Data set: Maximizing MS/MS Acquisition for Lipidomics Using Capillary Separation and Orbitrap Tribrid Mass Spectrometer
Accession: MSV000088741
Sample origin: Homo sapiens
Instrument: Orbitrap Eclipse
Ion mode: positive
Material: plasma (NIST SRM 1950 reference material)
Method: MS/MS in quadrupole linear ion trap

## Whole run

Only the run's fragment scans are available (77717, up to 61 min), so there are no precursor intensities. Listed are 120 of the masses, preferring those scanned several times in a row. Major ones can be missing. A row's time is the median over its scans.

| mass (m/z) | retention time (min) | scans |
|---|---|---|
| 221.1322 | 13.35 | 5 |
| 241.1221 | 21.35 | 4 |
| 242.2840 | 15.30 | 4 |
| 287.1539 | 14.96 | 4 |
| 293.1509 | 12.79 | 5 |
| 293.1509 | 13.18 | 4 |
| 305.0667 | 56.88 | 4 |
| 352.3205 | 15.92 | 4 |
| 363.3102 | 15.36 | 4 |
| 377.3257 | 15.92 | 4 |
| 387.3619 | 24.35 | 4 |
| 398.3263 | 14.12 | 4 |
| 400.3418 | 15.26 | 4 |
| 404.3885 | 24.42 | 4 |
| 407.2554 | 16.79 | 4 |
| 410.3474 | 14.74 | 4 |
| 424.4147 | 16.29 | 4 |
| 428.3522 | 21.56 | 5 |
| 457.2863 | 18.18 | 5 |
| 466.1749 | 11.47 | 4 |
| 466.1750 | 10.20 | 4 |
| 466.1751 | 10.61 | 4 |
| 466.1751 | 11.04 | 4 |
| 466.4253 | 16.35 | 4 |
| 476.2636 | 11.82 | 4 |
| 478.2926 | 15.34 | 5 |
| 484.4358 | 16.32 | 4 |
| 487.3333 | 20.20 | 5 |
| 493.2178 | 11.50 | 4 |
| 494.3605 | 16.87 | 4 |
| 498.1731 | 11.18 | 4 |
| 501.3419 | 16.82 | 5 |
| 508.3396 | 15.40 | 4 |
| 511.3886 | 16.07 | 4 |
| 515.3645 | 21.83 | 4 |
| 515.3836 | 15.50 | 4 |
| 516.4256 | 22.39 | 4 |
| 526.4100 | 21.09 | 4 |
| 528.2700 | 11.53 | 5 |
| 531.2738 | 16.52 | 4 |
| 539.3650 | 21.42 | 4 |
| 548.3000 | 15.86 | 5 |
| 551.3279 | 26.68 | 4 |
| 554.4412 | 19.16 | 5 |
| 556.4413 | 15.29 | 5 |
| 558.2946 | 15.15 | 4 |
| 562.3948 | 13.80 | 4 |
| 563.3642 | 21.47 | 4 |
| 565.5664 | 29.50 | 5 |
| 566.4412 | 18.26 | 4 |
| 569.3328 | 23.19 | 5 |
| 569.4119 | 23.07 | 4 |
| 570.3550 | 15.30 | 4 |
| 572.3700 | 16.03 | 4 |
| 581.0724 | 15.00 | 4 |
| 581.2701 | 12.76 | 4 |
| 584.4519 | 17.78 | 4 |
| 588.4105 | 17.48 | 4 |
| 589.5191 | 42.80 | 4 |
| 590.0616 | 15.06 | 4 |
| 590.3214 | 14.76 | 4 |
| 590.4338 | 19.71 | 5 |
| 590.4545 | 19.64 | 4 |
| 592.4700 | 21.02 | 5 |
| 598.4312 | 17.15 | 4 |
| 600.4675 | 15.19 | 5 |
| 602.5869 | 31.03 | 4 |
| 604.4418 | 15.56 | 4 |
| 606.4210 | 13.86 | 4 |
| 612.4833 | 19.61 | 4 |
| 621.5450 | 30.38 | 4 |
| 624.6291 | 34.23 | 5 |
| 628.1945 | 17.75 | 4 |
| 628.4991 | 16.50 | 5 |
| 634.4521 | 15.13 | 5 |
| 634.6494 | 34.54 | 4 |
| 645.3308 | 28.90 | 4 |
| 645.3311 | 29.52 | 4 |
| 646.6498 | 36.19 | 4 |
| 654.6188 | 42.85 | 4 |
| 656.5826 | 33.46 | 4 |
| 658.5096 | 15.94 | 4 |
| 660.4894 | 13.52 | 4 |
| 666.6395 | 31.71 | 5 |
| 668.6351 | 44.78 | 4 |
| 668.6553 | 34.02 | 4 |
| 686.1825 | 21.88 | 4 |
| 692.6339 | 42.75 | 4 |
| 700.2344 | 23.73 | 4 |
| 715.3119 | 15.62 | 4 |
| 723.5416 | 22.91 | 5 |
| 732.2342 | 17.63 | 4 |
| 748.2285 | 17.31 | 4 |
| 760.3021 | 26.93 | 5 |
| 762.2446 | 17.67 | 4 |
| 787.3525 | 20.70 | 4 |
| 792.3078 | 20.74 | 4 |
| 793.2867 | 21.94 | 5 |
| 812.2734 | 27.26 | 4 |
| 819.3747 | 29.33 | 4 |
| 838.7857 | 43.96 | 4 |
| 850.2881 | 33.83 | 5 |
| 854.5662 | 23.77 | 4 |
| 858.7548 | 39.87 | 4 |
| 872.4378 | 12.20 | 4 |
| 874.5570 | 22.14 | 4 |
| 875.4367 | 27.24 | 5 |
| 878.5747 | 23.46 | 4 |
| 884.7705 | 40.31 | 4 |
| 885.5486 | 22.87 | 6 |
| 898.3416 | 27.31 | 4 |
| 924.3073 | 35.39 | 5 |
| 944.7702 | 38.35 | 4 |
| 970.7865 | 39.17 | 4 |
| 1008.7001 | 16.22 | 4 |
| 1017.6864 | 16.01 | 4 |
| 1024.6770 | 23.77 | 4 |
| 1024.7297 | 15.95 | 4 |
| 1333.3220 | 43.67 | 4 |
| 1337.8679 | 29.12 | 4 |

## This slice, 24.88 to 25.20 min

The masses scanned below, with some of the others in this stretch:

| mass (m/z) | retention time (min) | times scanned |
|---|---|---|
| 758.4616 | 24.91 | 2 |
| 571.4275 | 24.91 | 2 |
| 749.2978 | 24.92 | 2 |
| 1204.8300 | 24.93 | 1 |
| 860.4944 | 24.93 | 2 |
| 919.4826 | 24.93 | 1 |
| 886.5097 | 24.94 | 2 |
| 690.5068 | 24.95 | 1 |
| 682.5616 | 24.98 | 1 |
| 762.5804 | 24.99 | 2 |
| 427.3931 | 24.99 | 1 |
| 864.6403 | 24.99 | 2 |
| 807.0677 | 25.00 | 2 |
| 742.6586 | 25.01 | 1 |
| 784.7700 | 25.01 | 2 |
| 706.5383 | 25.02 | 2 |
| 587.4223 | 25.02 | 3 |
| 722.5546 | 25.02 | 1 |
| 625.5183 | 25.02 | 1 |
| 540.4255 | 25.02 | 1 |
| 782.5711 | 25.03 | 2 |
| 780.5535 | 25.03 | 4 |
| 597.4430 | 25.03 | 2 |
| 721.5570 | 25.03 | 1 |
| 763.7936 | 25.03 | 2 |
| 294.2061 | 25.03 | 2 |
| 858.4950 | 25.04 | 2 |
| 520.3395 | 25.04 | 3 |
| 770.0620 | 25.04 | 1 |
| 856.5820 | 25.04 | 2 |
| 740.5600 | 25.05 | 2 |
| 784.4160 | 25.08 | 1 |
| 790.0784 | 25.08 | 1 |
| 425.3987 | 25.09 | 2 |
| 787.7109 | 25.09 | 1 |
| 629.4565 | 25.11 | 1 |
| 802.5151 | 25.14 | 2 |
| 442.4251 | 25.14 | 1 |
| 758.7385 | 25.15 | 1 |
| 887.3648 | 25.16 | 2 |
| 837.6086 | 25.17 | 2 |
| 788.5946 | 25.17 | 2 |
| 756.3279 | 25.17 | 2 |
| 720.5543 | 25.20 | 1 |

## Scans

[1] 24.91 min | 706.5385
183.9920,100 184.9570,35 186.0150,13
A weak lead: PC 30:0, C38H76NO8P, [M+H]+.
Peak assignments:
- 183.9920 = C7H5O4P+•
- 186.0150 = C3H9NO6P+

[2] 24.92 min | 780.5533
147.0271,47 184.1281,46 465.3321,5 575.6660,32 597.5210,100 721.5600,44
Ion formula probably C44H79NO8P+.

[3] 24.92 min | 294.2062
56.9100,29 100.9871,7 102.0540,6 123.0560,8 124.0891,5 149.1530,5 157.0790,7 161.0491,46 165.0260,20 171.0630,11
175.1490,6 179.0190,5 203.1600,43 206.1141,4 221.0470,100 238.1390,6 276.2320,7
Ion formula probably C17H28NO3+. Much of the strong signal is not assigned to this ion.

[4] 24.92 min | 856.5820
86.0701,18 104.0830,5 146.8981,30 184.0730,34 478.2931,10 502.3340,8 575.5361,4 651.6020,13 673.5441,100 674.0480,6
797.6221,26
A weak lead: PC 40:6, C48H84NO8P, [M+Na]+. This scan alone may not settle the call.
Peak assignments:
- 651.6020 = C43H80NaO2+

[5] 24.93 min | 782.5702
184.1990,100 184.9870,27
Ion formula probably C44H81NO8P+. Much of the strong signal is not assigned to this ion.

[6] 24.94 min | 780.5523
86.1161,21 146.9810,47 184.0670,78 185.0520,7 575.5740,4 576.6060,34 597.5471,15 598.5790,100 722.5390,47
Ion formula probably C44H79NO8P+.

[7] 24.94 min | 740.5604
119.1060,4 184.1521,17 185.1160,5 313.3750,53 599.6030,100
Ion formula probably C42H79NO7P+. This scan alone may not settle the call.

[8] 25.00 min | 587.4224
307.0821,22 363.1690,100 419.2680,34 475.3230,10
The ion is C36H60O4P+. This scan alone may not settle the call.

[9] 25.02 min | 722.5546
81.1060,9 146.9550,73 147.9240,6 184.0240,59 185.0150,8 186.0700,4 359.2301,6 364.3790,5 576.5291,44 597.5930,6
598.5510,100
Ion formula probably C40H77NNaO8+.
Peak assignments:
- 184.0240 = C7H6NO5+
- 576.5291 = C35H71NNaO3+
- 598.5510 = C38H73NNaO2+

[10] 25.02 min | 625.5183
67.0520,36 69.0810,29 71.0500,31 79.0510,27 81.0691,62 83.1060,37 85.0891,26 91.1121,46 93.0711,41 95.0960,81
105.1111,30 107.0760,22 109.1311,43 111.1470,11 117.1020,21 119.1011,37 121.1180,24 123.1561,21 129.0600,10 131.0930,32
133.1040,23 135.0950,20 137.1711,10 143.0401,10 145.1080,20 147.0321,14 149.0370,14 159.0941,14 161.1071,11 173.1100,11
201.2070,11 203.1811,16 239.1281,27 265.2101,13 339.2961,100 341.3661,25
Ion formula probably C39H70NaO4+. Another ion of the same compound would help confirm this. Much of the strong signal is not assigned to this ion.

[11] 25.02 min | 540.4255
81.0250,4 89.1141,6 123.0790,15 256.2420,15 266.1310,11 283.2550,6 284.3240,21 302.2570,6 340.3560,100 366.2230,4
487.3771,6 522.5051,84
Ion formula probably C31H58NO6+.

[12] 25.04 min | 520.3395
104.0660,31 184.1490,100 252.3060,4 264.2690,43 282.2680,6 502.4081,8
The ion is C26H51NO7P+. This scan alone may not settle the call. Much of the strong signal is not assigned to this ion.

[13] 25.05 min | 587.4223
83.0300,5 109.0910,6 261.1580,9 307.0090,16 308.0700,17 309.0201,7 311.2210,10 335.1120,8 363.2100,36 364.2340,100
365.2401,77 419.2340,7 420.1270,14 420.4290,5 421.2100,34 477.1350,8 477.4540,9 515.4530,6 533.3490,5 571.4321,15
The ion is C36H60O4P+. This scan alone may not settle the call. Much of the strong signal is not assigned to this ion.

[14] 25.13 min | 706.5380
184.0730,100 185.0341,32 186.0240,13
phosphatidylcholine; PC 30:0; C38H76NO8P; [M+H]+.
Peak assignments:
- 184.0730 = C5H15NO4P+

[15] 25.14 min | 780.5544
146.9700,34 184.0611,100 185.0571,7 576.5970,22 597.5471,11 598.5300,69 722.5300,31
Ion formula probably C44H79NO8P+.

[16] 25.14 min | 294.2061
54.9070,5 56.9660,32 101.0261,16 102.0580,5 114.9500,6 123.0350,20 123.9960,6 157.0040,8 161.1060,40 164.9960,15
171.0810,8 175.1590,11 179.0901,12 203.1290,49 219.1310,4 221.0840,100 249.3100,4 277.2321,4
Ion formula probably C17H28NO3+. Much of the strong signal is not assigned to this ion.

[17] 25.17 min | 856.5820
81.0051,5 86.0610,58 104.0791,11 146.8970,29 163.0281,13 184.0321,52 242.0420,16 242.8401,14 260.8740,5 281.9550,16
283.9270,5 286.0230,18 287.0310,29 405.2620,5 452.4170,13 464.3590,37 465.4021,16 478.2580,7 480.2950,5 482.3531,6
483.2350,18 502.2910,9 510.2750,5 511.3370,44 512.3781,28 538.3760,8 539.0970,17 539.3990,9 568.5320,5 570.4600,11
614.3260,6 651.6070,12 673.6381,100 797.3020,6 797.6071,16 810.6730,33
The ion is C48H84NNaO8P+. This scan alone may not settle the call.

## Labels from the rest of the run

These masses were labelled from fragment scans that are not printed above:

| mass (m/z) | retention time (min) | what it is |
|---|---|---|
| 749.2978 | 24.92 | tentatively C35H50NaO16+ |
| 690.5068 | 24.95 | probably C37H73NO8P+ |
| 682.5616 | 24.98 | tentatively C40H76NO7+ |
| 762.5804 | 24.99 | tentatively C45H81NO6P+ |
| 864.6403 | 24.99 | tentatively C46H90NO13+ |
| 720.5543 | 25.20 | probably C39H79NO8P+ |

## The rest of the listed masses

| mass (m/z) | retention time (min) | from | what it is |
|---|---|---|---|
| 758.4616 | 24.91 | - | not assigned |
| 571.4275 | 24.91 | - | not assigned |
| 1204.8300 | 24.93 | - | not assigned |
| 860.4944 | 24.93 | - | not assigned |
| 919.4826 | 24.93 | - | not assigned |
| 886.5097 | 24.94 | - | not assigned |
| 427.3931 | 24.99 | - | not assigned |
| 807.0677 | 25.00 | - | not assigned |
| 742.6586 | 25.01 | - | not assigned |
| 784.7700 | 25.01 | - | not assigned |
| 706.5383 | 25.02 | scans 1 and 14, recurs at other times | PC 30:0, C38H76NO8P [M+H]+ (perhaps background, or a peak's tail) |
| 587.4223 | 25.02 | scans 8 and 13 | probably C36H60O4P+ |
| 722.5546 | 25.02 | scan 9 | tentatively C40H77NNaO8+ |
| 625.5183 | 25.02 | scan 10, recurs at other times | tentatively C39H70NaO4+ (the spectrum may be mixed) (perhaps background, or a peak's tail) |
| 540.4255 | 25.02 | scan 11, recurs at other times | tentatively C31H58NO6+ (perhaps background, or a peak's tail) |
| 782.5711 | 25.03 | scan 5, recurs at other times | tentatively C44H81NO8P+ (the spectrum may be mixed) (perhaps background, or a peak's tail) |
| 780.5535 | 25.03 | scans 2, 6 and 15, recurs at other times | tentatively C44H79NO8P+ (perhaps background, or a peak's tail) |
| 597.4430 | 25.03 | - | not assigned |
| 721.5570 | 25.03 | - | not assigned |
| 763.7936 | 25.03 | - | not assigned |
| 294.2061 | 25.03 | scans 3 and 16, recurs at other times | tentatively C17H28NO3+ (the spectrum may be mixed) (perhaps background, or a peak's tail) |
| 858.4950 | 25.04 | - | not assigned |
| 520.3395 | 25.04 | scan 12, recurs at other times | probably C26H51NO7P+ (the spectrum may be mixed) (perhaps background, or a peak's tail) |
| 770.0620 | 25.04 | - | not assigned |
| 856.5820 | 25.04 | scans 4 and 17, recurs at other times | tentatively PC 40:6, C48H84NO8P [M+Na]+ (perhaps background, or a peak's tail) |
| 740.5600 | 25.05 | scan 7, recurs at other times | tentatively C42H79NO7P+ (perhaps background, or a peak's tail) |
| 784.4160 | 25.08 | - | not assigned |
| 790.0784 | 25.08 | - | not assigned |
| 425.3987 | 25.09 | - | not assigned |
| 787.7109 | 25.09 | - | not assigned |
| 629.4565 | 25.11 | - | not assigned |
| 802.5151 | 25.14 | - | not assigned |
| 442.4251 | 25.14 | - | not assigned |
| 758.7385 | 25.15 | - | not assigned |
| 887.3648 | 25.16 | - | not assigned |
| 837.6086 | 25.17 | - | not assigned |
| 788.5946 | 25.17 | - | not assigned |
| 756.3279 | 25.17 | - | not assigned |